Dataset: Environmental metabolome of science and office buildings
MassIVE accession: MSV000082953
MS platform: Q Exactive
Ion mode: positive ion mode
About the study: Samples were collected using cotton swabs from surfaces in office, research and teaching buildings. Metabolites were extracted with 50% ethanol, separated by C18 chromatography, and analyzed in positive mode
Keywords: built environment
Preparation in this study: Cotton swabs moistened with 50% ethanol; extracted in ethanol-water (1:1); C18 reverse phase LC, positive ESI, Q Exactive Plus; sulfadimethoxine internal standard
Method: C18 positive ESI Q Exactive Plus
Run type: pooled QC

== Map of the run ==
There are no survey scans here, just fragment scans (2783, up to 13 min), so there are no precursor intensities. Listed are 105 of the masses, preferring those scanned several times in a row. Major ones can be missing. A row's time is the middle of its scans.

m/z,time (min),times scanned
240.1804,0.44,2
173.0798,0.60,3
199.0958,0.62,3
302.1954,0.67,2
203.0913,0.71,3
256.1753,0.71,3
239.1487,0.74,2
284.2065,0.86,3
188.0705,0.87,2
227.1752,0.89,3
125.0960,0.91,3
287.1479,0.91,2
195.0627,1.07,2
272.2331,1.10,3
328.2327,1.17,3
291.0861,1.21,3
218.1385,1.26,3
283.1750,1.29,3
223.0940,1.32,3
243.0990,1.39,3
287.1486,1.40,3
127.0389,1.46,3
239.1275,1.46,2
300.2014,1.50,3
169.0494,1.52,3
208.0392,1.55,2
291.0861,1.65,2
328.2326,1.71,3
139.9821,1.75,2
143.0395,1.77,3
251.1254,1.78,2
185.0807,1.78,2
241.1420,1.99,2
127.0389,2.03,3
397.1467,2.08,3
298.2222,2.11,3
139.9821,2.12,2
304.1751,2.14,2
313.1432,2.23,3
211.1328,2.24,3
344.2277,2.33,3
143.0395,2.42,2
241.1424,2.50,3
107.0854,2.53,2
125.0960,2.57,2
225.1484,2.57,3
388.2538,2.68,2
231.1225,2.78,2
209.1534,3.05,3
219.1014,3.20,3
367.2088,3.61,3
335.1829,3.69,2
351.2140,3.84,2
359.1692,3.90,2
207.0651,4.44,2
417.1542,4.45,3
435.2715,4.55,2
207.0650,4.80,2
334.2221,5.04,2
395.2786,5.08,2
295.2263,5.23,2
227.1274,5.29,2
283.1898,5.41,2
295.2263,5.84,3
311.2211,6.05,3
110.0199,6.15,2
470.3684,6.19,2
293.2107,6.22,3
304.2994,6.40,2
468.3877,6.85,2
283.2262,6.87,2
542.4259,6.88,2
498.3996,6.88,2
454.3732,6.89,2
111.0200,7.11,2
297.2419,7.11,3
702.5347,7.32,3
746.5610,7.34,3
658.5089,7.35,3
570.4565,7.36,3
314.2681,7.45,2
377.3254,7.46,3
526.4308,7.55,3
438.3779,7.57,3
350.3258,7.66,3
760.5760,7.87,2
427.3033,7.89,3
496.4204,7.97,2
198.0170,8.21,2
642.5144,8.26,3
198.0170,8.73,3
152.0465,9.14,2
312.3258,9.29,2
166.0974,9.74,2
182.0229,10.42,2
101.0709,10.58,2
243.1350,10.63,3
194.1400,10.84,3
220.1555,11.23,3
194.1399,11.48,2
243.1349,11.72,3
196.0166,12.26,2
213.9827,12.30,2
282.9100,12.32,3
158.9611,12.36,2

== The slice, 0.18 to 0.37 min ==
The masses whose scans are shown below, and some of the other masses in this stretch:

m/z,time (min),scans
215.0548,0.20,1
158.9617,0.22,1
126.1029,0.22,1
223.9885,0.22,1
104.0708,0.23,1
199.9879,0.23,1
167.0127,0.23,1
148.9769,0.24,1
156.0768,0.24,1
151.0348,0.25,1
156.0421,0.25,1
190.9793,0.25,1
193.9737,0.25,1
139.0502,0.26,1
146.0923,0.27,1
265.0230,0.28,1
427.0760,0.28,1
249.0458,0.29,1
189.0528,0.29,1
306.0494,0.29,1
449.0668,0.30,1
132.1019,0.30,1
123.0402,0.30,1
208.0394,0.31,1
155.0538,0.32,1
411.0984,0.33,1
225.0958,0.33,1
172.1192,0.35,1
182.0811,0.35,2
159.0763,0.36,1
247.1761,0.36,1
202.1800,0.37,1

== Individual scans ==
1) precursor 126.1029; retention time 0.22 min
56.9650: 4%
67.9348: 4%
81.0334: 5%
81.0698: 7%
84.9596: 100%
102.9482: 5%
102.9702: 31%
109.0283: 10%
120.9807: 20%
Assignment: Fragments with one fitting formula: 81.0698 C6H9+.

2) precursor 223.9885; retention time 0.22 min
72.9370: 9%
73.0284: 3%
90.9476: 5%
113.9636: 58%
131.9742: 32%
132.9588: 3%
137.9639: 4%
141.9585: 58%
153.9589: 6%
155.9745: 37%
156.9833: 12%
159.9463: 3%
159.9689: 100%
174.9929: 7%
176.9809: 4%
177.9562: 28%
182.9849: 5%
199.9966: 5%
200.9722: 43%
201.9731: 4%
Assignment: Reads as inorganic or metal-containing ion. Confidence 0.80.

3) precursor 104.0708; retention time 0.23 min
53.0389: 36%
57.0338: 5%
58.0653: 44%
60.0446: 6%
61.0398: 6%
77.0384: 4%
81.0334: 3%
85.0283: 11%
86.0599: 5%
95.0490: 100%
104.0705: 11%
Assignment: Ion formula probably C4H10NO2+. Possibly formed in the source. Much of the strong signal is not assigned to this ion.

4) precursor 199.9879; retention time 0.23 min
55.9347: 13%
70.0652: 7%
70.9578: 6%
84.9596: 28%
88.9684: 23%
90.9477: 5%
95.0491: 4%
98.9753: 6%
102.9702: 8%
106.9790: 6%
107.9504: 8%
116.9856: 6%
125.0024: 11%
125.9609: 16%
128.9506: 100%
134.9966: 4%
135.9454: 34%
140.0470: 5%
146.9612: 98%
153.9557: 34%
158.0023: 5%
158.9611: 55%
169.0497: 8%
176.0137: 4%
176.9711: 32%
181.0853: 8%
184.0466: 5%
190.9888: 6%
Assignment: Reads as inorganic or metal-containing ion. Confidence 0.80.

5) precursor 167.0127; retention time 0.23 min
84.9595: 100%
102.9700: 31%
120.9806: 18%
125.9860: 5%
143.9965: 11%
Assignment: Reads as inorganic or metal-containing ion. Confidence 0.80.

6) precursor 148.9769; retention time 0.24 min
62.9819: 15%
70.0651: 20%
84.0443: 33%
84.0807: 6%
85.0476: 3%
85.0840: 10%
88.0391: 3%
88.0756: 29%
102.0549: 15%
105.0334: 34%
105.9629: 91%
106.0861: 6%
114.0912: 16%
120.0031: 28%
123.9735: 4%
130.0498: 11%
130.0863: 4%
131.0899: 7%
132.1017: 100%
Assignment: No annotation.

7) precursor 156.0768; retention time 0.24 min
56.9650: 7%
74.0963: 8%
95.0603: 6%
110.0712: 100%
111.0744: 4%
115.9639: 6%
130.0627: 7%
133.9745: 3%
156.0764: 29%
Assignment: [M+H]+ of C6H9N3O2, probably histidine, NC(Cc1c[nH]cn1)C(=O)O. A better scan would help confirm this. Confidence 0.84.
Peak formulas, by exact mass:
- 156.0764 = C6H10N3O2+ precursor
- 110.0712 = C5H8N3+ histidine immonium
- 95.0603 = C5H7N2+ (loss of CH3NO2)
Candidates for C6H9N3O2 [M+H]+, with the chance of each:
- 0.84 histidine, NC(Cc1c[nH]cn1)C(=O)O
- 0.16 none of these

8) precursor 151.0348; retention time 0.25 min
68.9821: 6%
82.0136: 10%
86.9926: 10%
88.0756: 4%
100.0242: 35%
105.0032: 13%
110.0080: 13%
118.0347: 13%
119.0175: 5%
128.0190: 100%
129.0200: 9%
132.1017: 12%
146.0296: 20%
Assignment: Probably not a sample metabolite as such: magnesium adduct ion, MgC5H7N2O2+. Confidence 0.79.

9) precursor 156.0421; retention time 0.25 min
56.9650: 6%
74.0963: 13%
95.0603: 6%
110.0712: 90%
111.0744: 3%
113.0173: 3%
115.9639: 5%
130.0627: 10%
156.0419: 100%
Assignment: Ion formula probably C5H11KNO2+. Another ion of the same compound would help confirm this.

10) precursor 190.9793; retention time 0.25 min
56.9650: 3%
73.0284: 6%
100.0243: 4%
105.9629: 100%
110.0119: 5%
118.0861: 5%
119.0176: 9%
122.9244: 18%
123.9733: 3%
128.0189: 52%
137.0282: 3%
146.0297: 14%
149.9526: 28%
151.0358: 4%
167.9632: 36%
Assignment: Reads as inorganic or metal-containing ion. A better scan would help confirm this. Confidence 0.78.

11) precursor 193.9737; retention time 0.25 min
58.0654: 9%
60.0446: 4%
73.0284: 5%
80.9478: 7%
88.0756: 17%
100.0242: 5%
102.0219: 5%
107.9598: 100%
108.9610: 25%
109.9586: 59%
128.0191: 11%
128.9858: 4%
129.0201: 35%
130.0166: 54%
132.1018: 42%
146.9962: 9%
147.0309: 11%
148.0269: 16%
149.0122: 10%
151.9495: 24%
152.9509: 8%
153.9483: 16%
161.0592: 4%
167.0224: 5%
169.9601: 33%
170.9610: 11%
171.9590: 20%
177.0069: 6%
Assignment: No annotation.

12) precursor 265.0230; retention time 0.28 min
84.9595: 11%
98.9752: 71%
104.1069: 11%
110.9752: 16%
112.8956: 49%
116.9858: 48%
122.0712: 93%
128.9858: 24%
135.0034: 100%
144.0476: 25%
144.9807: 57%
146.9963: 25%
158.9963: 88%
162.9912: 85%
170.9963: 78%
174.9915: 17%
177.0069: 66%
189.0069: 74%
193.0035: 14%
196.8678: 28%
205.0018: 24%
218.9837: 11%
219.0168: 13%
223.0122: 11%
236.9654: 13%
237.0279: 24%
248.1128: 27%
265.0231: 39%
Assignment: Probably not a sample metabolite as such: calcium adduct ion, CaC7H13O8+. A better scan would help confirm this. Confidence 0.95.

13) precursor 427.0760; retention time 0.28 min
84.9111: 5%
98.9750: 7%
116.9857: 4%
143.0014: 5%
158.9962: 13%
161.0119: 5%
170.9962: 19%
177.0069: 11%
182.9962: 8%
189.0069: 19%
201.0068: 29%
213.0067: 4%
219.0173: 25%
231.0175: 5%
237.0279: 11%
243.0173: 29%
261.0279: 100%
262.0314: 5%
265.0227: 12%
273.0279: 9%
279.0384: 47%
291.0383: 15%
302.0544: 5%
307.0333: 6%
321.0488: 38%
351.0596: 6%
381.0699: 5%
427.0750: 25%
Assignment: Ranked ion formulas (unconfirmed): C16H21NaO10P+ 0.21; C11H25O13P2+ 0.20; C12H19N4O11S+ 0.10. Precursor loses C6H10O5 to 265.0227.

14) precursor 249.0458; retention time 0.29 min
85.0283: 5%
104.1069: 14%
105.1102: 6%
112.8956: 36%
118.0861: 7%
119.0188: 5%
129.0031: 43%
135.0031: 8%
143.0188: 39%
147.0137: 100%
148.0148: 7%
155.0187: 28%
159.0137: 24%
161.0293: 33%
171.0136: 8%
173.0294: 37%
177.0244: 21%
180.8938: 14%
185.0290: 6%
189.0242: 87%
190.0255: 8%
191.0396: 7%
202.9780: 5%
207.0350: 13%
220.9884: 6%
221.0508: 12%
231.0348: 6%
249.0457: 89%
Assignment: Precursor loses CO to 221.0508, C2H2O to 207.0350, C2H4O2 to 189.0242.

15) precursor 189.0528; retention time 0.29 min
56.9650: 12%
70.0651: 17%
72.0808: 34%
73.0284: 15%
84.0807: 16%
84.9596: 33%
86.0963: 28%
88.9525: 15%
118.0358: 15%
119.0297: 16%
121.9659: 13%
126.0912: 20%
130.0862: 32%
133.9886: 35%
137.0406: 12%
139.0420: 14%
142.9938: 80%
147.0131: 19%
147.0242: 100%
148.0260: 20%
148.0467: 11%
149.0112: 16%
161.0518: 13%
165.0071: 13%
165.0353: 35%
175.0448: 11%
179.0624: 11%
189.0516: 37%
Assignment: Fragments with one fitting formula: 126.0912 C7H12NO+, 84.0807 C5H10N+, 73.0284 C3H5O2+, 72.0808 C4H10N+, 70.0651 C4H8N+. Commonly read as 84.0807 (lysine or pipecolate immonium), 70.0651 (proline immonium), though other structures fit.

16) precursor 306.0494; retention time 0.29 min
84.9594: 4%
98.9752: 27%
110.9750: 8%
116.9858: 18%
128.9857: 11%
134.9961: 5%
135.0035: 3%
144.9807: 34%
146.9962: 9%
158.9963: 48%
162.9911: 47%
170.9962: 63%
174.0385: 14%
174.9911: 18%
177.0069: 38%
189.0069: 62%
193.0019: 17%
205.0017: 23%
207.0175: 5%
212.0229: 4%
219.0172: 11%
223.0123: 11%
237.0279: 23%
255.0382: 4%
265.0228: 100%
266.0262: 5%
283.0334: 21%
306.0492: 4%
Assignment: Reads as metal adduct ion. Confidence 0.81.

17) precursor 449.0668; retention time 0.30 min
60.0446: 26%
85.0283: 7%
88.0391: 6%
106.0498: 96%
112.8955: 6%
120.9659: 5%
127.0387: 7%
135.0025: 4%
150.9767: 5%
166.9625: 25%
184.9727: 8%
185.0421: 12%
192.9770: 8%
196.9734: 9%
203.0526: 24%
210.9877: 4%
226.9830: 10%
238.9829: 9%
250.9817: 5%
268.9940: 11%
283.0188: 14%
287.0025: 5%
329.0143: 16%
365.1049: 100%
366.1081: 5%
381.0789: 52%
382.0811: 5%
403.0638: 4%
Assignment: Fragments with one fitting formula: 127.0387 C6H7O3+, 106.0498 C3H8NO3+, 88.0391 C3H6NO2+, 85.0283 C4H5O2+, 60.0446 C2H6NO+.

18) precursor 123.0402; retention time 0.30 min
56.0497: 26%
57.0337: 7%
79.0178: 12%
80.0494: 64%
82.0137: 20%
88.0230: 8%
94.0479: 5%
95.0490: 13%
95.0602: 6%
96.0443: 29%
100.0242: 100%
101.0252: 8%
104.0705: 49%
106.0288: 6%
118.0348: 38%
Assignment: Probably not a sample metabolite as such: magnesium adduct ion, MgC4H7N2O+. A better scan would help confirm this. Confidence 0.90.

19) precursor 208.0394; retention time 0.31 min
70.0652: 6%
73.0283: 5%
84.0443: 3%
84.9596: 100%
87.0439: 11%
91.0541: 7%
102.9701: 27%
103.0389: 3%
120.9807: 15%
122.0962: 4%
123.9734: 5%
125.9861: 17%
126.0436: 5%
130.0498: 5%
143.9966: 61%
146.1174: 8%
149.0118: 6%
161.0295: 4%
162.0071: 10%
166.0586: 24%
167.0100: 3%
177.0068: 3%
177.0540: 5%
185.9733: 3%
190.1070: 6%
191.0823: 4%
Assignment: Probably not a sample metabolite as such: calcium adduct ion, CaC7H10N3O2+. A better scan would help confirm this. Confidence 0.79.

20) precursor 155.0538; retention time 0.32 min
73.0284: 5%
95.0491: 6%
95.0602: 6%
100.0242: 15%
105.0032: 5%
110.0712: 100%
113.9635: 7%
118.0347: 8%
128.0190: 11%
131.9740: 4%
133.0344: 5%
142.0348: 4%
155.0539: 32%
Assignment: Ion formula probably C3H8N4NaO2+. Much of the strong signal is not assigned to this ion.

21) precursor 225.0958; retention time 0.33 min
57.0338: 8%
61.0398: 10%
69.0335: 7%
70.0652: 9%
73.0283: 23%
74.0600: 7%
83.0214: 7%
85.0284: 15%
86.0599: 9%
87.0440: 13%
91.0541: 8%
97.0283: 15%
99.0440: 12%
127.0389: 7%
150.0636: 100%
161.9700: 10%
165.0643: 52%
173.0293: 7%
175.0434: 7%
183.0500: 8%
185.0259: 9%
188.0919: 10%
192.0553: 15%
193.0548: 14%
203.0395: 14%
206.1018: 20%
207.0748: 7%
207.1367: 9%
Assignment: Ion formula probably C7H14N4NaO3+. A better scan would help confirm this. Confidence 0.69.
Peak formulas, by exact mass:
- 150.0636 = C5H9N3NaO+ (loss of C2H5NO2)
- 99.0440 = C5H7O2+
- 97.0283 = C5H5O2+
- 87.0440 = C4H7O2+
- 86.0599 = C4H8NO+
- 85.0284 = C4H5O2+
- 74.0600 = C3H8NO+
- 73.0283 = C3H5O2+
- 70.0652 = C4H8N+
- 69.0335 = C4H5O+
- 57.0338 = C3H5O+

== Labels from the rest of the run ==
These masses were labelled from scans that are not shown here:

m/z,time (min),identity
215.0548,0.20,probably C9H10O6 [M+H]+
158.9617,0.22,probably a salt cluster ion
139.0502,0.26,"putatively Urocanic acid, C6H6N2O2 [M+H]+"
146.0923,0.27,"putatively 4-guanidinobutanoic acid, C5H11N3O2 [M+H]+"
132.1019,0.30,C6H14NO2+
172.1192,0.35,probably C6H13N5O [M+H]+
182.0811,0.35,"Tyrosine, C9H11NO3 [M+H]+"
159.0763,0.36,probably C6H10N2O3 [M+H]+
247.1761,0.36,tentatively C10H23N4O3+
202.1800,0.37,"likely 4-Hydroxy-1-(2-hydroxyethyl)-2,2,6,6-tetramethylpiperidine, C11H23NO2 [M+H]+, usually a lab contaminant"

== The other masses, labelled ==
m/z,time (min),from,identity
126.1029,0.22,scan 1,no label
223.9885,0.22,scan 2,probably an inorganic or metal-containing ion
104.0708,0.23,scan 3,tentatively C4H10NO2+ (the spectrum may be mixed)
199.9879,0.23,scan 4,probably an inorganic or metal-containing ion
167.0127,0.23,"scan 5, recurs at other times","probably an inorganic or metal-containing ion (perhaps background, or a peak's tail)"
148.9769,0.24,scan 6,no label
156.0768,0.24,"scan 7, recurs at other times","likely histidine, C6H9N3O2 [M+H]+ (perhaps background, or a peak's tail)"
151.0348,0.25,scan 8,probably a magnesium adduct ion
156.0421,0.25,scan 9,tentatively C5H11KNO2+
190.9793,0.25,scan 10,probably an inorganic or metal-containing ion
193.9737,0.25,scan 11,no label
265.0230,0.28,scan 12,probably a calcium adduct ion
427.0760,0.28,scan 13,no label
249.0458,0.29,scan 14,no label
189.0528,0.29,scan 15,no label
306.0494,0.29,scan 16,probably a metal adduct ion
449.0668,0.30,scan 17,no label
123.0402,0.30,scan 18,probably a magnesium adduct ion
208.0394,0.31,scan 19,probably a calcium adduct ion
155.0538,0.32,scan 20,tentatively C3H8N4NaO2+ (the spectrum may be mixed)
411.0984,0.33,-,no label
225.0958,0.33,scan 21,tentatively C7H14N4NaO3+